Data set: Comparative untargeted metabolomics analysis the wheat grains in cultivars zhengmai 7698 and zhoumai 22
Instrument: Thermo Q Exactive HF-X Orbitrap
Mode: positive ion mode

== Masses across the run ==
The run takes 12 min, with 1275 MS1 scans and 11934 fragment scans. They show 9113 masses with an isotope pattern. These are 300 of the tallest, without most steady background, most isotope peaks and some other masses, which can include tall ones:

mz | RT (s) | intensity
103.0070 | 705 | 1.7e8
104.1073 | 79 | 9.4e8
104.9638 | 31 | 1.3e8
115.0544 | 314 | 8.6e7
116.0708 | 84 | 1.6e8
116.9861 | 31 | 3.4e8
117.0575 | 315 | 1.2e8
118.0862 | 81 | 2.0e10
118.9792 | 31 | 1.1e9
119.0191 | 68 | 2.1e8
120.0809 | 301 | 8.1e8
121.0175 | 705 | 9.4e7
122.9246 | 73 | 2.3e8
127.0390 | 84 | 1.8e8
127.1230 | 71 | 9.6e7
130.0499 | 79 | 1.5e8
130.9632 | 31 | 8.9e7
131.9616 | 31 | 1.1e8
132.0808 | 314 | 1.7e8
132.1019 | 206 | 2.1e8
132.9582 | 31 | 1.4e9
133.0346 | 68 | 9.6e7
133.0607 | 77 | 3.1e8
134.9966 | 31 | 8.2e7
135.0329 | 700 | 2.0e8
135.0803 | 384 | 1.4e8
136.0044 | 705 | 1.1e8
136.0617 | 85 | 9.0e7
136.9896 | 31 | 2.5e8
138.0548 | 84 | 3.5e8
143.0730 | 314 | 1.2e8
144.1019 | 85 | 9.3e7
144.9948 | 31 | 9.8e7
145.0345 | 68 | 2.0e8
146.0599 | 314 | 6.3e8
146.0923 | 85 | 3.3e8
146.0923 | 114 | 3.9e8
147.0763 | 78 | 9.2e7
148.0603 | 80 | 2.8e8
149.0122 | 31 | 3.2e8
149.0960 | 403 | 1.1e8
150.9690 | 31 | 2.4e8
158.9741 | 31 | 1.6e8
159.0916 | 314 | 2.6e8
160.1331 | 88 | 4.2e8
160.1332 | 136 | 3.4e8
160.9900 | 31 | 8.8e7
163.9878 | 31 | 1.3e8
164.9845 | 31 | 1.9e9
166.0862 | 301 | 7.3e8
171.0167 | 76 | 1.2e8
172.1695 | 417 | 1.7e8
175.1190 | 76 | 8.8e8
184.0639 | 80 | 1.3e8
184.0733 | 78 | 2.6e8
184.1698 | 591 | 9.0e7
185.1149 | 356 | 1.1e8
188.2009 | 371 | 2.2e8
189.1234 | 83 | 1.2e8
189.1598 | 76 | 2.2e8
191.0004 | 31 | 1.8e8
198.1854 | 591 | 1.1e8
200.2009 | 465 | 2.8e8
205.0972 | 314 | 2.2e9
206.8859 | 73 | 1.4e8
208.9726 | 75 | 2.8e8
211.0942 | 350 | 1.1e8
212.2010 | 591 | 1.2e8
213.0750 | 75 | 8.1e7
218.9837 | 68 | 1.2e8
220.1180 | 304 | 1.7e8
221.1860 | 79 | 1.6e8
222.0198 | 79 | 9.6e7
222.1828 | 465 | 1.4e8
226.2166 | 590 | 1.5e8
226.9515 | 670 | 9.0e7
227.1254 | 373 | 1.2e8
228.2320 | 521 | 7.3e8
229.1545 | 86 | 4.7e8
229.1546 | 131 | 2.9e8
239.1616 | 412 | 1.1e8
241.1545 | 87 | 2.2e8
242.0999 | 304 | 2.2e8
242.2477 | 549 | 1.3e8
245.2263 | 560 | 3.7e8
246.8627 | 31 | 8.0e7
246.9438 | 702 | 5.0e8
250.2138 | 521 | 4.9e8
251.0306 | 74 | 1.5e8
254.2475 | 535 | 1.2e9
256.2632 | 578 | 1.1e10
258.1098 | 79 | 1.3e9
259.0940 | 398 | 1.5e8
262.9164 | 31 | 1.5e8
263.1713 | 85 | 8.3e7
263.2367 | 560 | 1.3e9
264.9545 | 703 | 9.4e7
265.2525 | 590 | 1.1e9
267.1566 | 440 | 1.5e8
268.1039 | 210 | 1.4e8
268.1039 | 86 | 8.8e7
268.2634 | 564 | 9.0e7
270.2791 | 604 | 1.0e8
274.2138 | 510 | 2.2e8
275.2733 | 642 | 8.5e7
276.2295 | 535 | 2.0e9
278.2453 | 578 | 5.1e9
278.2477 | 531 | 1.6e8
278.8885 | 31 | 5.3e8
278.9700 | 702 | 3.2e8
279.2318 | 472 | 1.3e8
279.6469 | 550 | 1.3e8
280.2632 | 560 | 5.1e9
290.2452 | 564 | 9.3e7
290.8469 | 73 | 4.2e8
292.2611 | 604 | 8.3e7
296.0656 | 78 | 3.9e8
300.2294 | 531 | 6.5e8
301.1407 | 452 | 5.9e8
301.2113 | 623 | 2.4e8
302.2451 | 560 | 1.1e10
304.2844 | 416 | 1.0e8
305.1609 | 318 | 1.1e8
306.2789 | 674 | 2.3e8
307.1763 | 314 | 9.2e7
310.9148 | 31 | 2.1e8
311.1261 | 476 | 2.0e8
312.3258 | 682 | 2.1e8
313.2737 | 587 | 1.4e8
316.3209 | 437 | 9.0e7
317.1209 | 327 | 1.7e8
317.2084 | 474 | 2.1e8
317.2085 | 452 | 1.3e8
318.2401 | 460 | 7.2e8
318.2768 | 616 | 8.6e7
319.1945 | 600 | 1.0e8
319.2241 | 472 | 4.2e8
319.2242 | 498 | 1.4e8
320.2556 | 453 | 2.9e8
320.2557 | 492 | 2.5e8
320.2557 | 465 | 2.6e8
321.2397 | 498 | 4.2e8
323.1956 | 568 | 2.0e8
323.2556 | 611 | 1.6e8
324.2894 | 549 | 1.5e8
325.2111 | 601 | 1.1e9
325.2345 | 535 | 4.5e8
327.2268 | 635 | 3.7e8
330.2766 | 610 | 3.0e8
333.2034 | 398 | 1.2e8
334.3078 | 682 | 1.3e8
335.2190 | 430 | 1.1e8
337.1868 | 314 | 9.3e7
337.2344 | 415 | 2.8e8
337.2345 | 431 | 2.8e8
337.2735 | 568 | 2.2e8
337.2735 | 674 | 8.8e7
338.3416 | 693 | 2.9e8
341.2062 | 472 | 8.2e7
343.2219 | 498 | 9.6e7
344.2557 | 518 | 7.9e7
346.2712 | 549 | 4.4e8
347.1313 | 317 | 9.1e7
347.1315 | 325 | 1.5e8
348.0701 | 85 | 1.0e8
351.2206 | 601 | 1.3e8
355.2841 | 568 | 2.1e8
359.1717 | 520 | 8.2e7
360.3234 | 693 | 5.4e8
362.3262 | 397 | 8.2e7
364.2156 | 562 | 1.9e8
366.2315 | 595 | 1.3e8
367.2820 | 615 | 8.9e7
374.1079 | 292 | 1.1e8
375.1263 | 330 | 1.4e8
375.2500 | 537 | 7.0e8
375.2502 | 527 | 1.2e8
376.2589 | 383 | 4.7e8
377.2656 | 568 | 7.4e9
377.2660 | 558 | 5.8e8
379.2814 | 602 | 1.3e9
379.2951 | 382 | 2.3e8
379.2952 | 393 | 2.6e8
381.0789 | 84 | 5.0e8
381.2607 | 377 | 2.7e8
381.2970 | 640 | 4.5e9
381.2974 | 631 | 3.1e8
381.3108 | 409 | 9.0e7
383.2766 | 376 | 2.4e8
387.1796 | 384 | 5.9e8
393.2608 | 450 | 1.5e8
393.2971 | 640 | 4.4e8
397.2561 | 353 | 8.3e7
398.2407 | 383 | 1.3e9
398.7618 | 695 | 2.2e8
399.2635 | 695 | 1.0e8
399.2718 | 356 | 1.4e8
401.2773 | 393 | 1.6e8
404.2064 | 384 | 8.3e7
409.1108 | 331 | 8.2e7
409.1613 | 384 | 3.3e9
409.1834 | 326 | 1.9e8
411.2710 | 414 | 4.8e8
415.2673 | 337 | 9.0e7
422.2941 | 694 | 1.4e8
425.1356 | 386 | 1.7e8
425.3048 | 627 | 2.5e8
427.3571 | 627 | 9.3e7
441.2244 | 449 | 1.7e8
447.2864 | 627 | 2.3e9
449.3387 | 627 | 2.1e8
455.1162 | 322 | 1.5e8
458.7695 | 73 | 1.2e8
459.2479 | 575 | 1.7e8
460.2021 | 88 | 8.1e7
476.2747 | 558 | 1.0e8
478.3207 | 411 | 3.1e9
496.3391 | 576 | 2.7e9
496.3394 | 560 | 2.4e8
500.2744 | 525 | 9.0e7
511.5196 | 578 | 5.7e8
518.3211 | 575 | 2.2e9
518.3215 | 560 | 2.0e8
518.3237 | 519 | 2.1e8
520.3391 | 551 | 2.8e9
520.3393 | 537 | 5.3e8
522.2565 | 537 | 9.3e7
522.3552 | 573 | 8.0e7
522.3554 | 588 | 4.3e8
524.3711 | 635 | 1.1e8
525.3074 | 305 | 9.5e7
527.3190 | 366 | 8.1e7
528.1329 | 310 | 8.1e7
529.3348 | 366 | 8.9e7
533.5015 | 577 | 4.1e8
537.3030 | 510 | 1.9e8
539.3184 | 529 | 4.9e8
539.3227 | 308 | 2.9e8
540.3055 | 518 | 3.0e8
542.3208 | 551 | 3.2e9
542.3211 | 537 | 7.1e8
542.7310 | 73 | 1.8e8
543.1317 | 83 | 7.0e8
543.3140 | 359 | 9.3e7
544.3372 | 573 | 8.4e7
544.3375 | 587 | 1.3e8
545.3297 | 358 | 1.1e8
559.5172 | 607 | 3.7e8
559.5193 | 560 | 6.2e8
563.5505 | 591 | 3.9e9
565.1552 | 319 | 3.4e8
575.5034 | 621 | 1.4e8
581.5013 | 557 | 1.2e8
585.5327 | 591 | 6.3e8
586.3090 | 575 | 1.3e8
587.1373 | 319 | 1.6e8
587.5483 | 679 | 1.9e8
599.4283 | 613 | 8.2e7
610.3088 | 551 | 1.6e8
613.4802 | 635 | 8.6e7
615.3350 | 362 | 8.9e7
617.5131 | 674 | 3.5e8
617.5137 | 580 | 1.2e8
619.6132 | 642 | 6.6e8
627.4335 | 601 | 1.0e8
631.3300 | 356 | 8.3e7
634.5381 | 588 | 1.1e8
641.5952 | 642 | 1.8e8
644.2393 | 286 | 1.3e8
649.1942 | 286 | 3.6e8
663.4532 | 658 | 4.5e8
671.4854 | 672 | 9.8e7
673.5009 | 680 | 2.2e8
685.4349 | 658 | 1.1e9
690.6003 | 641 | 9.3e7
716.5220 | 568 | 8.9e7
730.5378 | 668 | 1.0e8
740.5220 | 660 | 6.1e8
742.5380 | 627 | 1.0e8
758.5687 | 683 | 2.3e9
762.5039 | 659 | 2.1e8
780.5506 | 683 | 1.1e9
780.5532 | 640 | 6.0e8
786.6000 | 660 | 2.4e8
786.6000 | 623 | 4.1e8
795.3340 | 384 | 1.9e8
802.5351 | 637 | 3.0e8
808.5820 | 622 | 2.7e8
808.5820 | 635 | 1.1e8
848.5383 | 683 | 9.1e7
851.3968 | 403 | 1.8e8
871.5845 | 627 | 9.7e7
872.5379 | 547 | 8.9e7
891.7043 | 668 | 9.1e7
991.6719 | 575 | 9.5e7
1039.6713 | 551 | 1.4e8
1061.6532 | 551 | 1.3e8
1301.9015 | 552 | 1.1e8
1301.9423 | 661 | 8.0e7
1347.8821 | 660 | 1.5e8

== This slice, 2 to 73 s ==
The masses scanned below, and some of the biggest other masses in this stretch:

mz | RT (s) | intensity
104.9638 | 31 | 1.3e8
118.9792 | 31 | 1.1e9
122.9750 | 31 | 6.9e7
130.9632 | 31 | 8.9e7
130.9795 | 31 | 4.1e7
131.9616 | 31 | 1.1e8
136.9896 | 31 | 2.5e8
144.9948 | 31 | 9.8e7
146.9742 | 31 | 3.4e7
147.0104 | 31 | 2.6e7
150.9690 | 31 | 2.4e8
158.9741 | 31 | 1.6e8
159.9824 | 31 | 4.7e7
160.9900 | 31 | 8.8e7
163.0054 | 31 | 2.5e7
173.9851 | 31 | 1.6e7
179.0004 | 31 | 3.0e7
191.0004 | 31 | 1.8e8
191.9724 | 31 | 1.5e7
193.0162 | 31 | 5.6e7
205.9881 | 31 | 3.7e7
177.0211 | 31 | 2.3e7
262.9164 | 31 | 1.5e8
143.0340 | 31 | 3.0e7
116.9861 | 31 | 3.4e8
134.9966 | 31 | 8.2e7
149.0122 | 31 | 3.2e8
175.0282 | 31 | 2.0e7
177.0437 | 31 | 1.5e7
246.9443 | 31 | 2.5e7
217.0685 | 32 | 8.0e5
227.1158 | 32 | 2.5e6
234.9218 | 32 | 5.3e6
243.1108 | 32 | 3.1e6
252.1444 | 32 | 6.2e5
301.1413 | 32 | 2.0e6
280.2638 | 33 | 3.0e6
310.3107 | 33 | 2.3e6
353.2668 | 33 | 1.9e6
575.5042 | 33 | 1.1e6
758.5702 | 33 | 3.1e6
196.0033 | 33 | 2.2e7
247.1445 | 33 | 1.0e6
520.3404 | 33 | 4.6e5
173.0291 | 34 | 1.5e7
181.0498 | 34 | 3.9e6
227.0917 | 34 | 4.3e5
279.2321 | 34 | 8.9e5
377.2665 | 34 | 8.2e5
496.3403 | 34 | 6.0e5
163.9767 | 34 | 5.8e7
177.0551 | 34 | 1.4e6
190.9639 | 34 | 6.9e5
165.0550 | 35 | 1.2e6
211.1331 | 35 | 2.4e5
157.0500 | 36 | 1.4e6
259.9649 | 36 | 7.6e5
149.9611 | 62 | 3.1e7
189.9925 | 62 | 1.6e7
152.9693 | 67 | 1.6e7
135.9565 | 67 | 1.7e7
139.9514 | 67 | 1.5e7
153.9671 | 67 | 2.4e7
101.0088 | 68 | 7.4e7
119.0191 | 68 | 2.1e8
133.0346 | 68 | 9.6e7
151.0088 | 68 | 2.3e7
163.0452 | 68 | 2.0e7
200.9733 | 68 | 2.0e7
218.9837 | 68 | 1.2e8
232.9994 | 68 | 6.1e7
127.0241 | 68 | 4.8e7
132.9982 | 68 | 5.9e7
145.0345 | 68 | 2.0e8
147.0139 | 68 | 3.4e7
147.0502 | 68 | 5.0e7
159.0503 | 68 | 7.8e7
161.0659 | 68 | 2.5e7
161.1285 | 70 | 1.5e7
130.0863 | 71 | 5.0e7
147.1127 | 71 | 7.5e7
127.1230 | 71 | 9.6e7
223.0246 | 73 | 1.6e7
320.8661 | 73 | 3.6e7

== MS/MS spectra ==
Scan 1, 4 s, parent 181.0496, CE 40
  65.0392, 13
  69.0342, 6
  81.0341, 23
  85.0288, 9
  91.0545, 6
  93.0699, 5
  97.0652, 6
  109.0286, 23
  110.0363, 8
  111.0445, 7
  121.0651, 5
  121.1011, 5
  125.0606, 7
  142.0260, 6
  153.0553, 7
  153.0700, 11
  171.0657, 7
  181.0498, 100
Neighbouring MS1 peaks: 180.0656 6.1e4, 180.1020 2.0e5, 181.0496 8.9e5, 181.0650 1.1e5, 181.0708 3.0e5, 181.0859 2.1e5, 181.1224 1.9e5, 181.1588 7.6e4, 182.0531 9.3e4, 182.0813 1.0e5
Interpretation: Ion formula C9H9O4+; adduct and structure open. Estimated probability 1.00.
Peak formulas, by exact mass:
65.0392 C5H5+
69.0342 C4H5O+
81.0341 C5H5O+
85.0288 C4H5O2+
91.0545 C7H7+
93.0699 C7H9+
97.0652 C6H9O+
109.0286 C6H5O2+
110.0363 C6H6O2+•
111.0445 C6H7O2+
125.0606 C7H9O2+
142.0260 C6H6O4+•
153.0553 C8H9O3+
181.0498 C9H9O4+ precursor

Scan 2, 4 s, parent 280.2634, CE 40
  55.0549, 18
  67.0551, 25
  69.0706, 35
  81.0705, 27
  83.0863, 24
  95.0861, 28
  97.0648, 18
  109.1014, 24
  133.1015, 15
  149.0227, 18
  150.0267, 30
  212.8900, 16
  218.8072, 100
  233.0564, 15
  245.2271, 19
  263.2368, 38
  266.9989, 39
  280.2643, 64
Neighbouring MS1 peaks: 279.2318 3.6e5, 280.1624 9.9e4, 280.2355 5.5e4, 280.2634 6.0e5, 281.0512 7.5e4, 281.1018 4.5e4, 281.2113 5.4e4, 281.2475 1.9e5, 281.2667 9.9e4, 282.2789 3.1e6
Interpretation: Ion formula C18H34NO+; adduct and structure open. Estimated probability 0.92.
Peak formulas, by exact mass:
55.0549 C4H7+
67.0551 C5H7+
69.0706 C5H9+
81.0705 C6H9+
83.0863 C6H11+
95.0861 C7H11+
97.0648 C6H9O+
109.1014 C8H13+
133.1015 C10H13+
245.2271 C18H29+
263.2368 C18H31O+
280.2643 C18H34NO+ precursor

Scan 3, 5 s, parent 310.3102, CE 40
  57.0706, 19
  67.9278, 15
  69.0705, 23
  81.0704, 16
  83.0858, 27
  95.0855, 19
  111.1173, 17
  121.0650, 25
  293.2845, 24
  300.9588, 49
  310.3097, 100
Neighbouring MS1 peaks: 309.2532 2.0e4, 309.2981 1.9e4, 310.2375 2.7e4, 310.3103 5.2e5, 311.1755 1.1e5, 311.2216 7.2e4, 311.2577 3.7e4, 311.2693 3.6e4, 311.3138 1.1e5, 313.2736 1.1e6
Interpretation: Ion formula C20H40NO+; adduct and structure open. Estimated probability 0.99.
Peak formulas, by exact mass:
57.0706 C4H9+
69.0705 C5H9+
81.0704 C6H9+
83.0858 C6H11+
95.0855 C7H11+
111.1173 C8H15+
293.2845 C20H37O+
310.3097 C20H40NO+ precursor

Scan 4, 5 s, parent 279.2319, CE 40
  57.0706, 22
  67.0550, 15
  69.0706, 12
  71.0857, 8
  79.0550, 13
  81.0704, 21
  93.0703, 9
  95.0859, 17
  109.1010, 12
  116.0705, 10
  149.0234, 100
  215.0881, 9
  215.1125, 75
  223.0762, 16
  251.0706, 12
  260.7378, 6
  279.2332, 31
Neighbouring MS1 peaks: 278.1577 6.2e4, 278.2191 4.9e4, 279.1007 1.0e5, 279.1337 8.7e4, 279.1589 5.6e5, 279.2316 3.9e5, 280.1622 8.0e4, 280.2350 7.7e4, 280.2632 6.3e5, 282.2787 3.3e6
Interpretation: Ion formula C18H31O2+; adduct and structure open. Some main peaks are unassigned, so the spectrum may be mixed. The spectrum may be mixed.

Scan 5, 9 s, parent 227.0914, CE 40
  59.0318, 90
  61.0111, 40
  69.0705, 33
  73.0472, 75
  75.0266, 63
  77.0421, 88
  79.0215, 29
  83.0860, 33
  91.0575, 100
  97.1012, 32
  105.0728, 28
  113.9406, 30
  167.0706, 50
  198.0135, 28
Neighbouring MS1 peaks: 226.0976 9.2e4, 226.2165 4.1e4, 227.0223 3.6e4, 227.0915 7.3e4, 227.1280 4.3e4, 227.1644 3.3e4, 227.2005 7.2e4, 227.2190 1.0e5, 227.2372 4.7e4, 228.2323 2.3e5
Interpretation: Best ion formula, uncertain: C11H15O5+. This ion alone may not settle the call. Some main peaks are unassigned, so the spectrum may be mixed. The spectrum may be mixed.

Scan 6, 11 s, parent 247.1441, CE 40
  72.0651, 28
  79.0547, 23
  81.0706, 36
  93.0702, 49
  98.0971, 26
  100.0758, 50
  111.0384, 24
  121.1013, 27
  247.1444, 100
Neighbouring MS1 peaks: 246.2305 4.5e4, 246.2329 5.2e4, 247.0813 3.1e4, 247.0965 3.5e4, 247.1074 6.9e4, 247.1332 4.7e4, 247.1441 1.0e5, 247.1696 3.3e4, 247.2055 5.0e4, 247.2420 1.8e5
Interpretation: Best ion formula, uncertain: C14H19N2O2+. Estimated probability 0.88. The spectrum may be mixed.
Peak formulas, by exact mass:
79.0547 C6H7+
81.0706 C6H9+
93.0702 C7H9+
98.0971 C6H12N+
100.0758 C5H10NO+
121.1013 C9H13+
247.1444 C14H19N2O2+ precursor

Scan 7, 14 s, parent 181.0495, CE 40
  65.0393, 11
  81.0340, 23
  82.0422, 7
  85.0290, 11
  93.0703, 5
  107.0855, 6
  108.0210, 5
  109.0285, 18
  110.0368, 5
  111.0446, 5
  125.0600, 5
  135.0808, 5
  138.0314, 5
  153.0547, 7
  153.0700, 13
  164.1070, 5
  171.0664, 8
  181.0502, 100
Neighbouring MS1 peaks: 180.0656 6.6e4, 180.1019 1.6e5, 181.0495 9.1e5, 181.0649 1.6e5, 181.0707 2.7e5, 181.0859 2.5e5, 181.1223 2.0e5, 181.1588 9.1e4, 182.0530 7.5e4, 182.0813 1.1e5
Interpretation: Ion formula C9H9O4+; adduct and structure open. Possibly formed in the source. Estimated probability 1.00.
Peak formulas, by exact mass:
65.0393 C5H5+
81.0340 C5H5O+
85.0290 C4H5O2+
93.0703 C7H9+
108.0210 C6H4O2+•
109.0285 C6H5O2+
110.0368 C6H6O2+•
111.0446 C6H7O2+
125.0600 C7H9O2+
138.0314 C7H6O3+•
153.0547 C8H9O3+
181.0502 C9H9O4+ precursor

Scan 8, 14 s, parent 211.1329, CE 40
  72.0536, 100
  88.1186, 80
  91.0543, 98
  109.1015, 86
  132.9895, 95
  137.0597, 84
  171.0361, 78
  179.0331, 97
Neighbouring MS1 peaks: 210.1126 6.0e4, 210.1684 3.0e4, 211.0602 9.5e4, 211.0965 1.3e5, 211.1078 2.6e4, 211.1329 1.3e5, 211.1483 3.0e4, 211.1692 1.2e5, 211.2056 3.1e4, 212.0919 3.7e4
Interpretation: Likely formula C12H18O3 ([M+H]+, ion C12H19O3+). Some main peaks are unassigned, so the spectrum may be mixed. The spectrum may be mixed.

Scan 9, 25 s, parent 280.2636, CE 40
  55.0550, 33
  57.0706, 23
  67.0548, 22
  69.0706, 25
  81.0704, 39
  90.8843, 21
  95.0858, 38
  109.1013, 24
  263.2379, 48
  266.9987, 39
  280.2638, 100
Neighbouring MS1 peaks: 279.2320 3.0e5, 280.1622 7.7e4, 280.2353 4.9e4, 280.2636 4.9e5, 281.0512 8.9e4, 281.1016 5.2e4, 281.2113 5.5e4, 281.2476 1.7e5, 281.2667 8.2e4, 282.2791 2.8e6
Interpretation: Ion formula C18H34NO+; adduct and structure open. Estimated probability 1.00.
Peak formulas, by exact mass:
55.0550 C4H7+
57.0706 C4H9+
67.0548 C5H7+
69.0706 C5H9+
81.0704 C6H9+
95.0858 C7H11+
109.1013 C8H13+
263.2379 C18H31O+
280.2638 C18H34NO+ precursor

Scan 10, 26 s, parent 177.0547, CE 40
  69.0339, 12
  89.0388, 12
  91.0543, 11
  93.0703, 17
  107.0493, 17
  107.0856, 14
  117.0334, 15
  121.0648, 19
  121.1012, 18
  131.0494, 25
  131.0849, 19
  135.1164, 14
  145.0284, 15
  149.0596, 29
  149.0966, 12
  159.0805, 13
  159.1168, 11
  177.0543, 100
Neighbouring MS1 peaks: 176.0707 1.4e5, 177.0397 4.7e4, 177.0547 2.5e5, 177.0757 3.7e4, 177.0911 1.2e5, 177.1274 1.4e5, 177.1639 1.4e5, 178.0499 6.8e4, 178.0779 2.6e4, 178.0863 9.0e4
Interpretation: Ion formula C10H9O3+; adduct and structure open. Estimated probability 0.96.
Peak formulas, by exact mass:
69.0339 C4H5O+
89.0388 C7H5+
91.0543 C7H7+
93.0703 C7H9+
107.0493 C7H7O+
117.0334 C8H5O+
121.0648 C8H9O+
131.0494 C9H7O+
145.0284 C9H5O2+
149.0596 C9H9O2+
177.0543 C10H9O3+ precursor

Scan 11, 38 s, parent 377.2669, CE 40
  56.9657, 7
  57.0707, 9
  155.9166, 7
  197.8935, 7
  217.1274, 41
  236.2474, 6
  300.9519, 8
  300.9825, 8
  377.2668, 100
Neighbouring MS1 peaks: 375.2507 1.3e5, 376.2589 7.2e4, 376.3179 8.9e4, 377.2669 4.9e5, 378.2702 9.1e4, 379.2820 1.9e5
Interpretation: Losses from the precursor: C2H8NO4P to 236.2474. Fragments with one fitting formula: 57.0707 C4H9+. Formula: undetermined. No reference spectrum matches.

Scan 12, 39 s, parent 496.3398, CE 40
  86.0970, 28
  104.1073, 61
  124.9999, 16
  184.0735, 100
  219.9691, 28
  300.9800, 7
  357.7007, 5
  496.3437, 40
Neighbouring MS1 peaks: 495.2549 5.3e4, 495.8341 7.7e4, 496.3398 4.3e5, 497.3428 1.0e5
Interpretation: Fragments are those of a lysophosphatidylcholine. Mass fits LPC 16:0, C24H50NO7P, as [M+H]+.
Peak formulas, by exact mass:
86.0970 C5H12N+
104.1073 C5H14NO+
124.9999 C2H6O4P+
184.0735 C5H15NO4P+
496.3437 C24H51NO7P+ precursor

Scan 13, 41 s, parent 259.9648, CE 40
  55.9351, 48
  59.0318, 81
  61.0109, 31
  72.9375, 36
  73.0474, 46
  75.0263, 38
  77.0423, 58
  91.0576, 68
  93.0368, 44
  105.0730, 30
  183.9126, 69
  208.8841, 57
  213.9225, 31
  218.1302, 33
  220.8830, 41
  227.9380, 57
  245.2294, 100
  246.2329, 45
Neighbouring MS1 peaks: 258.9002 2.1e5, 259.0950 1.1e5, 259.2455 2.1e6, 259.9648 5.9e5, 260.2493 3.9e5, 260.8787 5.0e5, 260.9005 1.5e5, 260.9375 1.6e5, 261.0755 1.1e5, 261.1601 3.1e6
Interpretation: Likely iron adduct ion: FeC4H12O7S+. Estimated probability 0.86. The spectrum may be mixed.

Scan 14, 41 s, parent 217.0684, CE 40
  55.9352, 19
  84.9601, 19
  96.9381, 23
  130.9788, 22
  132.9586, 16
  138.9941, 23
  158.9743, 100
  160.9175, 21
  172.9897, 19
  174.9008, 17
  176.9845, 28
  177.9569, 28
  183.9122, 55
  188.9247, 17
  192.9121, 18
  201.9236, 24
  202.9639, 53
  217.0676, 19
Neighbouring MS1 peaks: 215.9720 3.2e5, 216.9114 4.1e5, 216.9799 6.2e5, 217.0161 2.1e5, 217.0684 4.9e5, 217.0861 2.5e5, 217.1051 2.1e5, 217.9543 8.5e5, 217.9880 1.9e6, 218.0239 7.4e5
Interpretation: Likely inorganic or metal-containing ion. Estimated probability 0.80. The spectrum may be mixed.

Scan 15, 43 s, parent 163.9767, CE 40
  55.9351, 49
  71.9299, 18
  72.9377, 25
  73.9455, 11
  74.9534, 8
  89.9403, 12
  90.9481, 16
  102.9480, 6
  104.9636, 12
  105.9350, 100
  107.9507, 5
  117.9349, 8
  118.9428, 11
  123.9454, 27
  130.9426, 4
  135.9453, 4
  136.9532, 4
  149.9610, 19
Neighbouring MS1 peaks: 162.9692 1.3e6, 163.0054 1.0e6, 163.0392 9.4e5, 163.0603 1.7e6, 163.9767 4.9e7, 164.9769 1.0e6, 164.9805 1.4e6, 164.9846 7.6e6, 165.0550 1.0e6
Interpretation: Likely inorganic or metal-containing ion. Estimated probability 0.80.

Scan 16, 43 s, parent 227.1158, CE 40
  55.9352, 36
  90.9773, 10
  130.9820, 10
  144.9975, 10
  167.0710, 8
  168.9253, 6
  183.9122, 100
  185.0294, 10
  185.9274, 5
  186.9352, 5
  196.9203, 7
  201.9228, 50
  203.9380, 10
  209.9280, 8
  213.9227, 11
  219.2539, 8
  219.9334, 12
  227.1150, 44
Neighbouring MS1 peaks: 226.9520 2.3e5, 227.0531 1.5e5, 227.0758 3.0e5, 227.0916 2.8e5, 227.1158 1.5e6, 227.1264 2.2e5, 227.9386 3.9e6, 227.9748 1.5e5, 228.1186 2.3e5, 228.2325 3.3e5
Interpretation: Ion formula C12H16N2NaO+; adduct and structure open. This ion alone may not settle the call. Some main peaks are unassigned, so the spectrum may be mixed. The spectrum may be mixed.

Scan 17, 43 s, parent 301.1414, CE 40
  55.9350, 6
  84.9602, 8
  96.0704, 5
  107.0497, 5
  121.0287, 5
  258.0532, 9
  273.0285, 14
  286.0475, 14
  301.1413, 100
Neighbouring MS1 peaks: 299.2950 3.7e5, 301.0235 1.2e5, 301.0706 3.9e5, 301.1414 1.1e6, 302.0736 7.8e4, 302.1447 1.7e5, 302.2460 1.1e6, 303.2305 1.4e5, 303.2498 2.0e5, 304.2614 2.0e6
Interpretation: Best ion formula, uncertain: C16H22NaO4+. This ion alone may not settle the call.

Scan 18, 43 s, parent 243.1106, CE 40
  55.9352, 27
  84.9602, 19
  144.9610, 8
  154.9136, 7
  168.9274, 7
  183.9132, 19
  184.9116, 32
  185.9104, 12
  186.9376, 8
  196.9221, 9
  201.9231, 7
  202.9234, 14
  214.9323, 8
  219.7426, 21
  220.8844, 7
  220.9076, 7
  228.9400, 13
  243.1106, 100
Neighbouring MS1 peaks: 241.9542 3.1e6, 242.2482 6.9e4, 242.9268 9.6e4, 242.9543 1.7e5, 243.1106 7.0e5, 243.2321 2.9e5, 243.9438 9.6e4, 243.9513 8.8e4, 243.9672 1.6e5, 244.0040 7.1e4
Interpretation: Ion formula C12H16N2NaO2+; adduct and structure open. This ion alone may not settle the call. Some main peaks are unassigned, so the spectrum may be mixed.

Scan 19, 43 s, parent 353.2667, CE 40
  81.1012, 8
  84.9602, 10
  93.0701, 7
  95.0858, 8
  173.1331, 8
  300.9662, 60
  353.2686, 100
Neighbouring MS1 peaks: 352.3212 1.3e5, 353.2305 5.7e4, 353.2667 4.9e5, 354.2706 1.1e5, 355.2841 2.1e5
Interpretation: Fragments with one fitting formula: 95.0858 C7H11+, 93.0701 C7H9+. Formula: undetermined. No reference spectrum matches.

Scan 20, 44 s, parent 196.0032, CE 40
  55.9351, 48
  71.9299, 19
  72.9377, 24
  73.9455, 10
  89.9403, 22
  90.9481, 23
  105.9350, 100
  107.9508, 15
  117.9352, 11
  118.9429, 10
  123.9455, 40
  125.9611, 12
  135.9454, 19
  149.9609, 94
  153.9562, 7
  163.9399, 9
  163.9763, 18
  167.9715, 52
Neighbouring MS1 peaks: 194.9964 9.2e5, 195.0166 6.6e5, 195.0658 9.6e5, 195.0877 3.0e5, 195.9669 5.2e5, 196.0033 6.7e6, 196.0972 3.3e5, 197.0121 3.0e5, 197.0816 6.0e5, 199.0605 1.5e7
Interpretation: Likely inorganic or metal-containing ion. Estimated probability 0.80.

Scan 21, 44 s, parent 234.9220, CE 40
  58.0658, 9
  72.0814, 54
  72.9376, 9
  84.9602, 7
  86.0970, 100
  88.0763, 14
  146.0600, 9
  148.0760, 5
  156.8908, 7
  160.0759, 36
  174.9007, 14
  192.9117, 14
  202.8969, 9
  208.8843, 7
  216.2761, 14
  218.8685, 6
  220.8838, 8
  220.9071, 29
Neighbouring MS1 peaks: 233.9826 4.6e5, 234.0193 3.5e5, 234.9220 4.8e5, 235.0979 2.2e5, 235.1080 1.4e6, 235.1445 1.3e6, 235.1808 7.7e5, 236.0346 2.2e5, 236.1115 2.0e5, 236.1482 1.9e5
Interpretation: Likely inorganic or metal-containing ion. This scan alone may not settle the call. Estimated probability 0.78. The spectrum may be mixed.

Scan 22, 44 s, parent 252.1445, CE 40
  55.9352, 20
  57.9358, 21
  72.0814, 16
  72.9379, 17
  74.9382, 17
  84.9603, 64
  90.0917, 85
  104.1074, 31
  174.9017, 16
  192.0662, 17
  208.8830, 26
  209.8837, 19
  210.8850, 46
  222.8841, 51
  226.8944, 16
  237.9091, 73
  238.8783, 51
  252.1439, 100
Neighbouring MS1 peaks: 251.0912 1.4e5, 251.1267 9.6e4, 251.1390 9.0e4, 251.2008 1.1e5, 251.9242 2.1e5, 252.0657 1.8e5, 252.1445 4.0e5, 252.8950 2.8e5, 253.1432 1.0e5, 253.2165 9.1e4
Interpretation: Losses from the precursor: C6H10O5 to 90.0917. Fragments with one fitting formula: 104.1074 C5H14NO+, 90.0917 C4H12NO+, 72.0814 C4H10N+. Formula: undetermined. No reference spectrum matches. The spectrum may be mixed.

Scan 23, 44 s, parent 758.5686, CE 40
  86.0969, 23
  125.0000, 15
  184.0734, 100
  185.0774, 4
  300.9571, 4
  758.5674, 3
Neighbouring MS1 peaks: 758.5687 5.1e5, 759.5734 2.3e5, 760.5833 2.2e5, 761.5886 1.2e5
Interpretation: Fragments are those of a phosphatidylcholine. Mass fits PC 34:2, C42H80NO8P, as [M+H]+.
Peak formulas, by exact mass:
86.0969 C5H12N+
125.0000 C2H6O4P+
184.0734 C5H15NO4P+
758.5674 C42H81NO8P+ precursor

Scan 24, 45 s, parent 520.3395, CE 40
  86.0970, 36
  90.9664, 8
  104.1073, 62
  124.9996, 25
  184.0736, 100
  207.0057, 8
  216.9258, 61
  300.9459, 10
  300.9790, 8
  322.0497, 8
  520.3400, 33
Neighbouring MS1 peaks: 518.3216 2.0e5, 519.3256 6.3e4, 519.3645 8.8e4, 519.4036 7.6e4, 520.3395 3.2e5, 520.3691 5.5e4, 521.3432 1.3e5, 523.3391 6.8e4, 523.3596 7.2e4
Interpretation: lysophosphatidylcholine; LPC 18:2; C26H50NO7P; [M+H]+.
Peak formulas, by exact mass:
86.0970 C5H12N+
104.1073 C5H14NO+
124.9996 C2H6O4P+
184.0736 C5H15NO4P+
207.0057 C6H8O6P+
520.3400 C26H51NO7P+ precursor

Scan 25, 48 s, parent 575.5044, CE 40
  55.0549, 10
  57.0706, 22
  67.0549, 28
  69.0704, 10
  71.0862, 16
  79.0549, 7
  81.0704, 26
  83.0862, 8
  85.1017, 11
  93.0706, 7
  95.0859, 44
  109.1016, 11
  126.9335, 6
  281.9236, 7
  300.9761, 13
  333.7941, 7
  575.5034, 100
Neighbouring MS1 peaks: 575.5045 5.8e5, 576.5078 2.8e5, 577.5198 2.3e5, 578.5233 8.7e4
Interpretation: Likely formula C37H68O5 ([M+H-H2O]+, ion C37H67O4+). Estimated probability 0.89.
Peak formulas, by exact mass:
55.0549 C4H7+
57.0706 C4H9+
67.0549 C5H7+
69.0704 C5H9+
71.0862 C5H11+
79.0549 C6H7+
81.0704 C6H9+
83.0862 C6H11+
85.1017 C6H13+
93.0706 C7H9+
95.0859 C7H11+
109.1016 C8H13+
575.5034 C37H67O4+ precursor

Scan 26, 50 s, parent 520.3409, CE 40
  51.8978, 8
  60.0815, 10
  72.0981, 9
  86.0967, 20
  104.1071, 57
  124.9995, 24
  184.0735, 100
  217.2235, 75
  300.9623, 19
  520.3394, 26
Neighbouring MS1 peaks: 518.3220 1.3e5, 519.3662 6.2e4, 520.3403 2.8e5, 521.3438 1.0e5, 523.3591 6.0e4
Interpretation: Lipid: LPC 18:2 (C26H50NO7P, [M+H]+).
Peak formulas, by exact mass:
60.0815 C3H10N+
86.0967 C5H12N+
104.1071 C5H14NO+
124.9995 C2H6O4P+
184.0735 C5H15NO4P+
520.3394 C26H51NO7P+ precursor

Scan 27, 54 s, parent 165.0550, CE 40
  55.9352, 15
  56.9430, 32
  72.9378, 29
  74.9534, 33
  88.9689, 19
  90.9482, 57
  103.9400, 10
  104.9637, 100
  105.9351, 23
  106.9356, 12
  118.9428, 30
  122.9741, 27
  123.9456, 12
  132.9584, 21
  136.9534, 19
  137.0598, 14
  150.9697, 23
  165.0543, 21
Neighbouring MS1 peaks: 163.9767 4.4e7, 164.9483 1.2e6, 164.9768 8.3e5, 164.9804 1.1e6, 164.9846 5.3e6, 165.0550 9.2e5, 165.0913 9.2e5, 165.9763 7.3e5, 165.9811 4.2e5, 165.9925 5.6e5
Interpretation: Likely inorganic or metal-containing ion. Estimated probability 0.80. The spectrum may be mixed.

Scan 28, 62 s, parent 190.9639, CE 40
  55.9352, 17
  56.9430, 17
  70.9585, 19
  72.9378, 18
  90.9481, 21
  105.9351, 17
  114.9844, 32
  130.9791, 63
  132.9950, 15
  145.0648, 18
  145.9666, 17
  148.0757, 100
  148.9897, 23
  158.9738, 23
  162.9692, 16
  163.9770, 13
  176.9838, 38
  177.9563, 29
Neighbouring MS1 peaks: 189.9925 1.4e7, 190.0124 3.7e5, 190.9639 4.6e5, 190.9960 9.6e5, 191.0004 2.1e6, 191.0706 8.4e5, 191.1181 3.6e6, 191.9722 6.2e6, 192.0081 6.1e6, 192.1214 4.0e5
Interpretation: Likely inorganic or metal-containing ion. Estimated probability 0.80. The spectrum may be mixed.

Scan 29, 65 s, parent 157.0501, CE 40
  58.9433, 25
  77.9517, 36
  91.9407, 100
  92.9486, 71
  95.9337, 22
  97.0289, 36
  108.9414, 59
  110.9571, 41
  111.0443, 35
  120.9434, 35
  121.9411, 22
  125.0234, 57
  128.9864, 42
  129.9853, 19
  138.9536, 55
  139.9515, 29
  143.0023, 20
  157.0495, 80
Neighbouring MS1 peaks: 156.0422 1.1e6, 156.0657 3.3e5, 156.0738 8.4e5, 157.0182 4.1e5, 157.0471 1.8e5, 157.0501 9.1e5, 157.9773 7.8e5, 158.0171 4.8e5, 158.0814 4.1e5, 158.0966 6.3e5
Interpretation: Best ion formula, uncertain: C7H9O4+. This ion alone may not settle the call. Some main peaks are unassigned, so the spectrum may be mixed. The spectrum may be mixed.

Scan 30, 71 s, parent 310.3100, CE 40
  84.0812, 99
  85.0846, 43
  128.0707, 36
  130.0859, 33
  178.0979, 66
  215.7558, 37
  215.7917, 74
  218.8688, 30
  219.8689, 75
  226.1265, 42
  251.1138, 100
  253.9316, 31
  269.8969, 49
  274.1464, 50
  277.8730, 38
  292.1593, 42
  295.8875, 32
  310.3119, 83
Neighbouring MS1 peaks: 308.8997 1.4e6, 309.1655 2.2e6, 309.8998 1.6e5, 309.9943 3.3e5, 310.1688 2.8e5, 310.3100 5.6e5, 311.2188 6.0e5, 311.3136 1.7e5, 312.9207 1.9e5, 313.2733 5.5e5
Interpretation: Best ion formula, uncertain: C20H40NO+. This spectrum alone may not be enough to confirm it. Some main peaks are unassigned, so the spectrum may be mixed. The spectrum may be mixed.

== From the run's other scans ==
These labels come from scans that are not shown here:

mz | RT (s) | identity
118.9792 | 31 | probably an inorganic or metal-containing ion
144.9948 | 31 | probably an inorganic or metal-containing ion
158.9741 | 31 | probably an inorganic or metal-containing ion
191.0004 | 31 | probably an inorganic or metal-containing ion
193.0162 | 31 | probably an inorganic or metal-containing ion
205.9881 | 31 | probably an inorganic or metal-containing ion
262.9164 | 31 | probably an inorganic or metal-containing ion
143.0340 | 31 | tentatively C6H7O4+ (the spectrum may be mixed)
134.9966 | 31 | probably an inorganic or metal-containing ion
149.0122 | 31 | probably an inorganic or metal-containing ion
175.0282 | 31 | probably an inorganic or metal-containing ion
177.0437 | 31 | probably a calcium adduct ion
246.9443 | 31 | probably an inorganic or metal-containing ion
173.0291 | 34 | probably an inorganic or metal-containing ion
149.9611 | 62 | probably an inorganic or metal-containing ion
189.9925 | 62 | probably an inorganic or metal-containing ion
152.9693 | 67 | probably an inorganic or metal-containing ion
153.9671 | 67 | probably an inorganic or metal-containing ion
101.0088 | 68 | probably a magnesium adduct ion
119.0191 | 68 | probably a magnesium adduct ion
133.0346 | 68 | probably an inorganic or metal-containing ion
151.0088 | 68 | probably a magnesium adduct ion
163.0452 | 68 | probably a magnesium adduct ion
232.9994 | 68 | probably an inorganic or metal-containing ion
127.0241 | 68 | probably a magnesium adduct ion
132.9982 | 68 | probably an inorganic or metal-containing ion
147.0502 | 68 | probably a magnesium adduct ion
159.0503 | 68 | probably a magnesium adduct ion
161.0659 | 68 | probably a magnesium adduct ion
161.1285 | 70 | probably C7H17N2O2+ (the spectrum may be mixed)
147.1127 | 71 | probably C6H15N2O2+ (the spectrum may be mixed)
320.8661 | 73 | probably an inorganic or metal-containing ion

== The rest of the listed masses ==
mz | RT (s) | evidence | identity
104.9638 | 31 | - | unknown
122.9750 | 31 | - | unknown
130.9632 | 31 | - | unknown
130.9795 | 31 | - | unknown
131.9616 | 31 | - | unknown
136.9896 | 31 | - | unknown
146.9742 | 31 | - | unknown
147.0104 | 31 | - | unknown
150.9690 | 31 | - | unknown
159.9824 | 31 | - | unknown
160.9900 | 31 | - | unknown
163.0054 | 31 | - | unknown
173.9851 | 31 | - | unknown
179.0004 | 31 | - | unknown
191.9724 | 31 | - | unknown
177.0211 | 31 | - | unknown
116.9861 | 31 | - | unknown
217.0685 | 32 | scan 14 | probably an inorganic or metal-containing ion
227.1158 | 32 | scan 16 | probably C12H16N2NaO+ (the spectrum may be mixed)
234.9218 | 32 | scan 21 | probably an inorganic or metal-containing ion
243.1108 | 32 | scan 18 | probably C12H16N2NaO2+ (the spectrum may be mixed)
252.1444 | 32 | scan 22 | unknown
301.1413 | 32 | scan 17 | tentatively C16H22NaO4+
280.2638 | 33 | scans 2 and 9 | C18H34NO+
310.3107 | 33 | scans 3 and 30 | C20H40NO+
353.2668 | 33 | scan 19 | unknown
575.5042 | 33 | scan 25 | probably C37H68O5 [M+H-H2O]+
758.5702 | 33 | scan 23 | PC 34:2, C42H80NO8P [M+H]+
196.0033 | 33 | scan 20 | probably an inorganic or metal-containing ion
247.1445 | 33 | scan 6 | tentatively C14H19N2O2+ (the spectrum may be mixed)
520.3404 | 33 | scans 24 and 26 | LPC 18:2, C26H50NO7P [M+H]+
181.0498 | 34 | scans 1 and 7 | C9H9O4+
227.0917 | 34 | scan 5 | tentatively C11H15O5+ (the spectrum may be mixed)
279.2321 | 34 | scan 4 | probably C18H31O2+ (the spectrum may be mixed)
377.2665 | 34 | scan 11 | unknown
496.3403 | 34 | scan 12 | LPC 16:0, C24H50NO7P [M+H]+
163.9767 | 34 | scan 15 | probably an inorganic or metal-containing ion
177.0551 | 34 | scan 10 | C10H9O3+
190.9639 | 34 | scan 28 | probably an inorganic or metal-containing ion
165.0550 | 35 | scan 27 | probably an inorganic or metal-containing ion
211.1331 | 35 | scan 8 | probably C12H18O3 [M+H]+ (the spectrum may be mixed)
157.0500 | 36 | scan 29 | tentatively C7H9O4+ (the spectrum may be mixed)
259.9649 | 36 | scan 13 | probably an iron adduct ion
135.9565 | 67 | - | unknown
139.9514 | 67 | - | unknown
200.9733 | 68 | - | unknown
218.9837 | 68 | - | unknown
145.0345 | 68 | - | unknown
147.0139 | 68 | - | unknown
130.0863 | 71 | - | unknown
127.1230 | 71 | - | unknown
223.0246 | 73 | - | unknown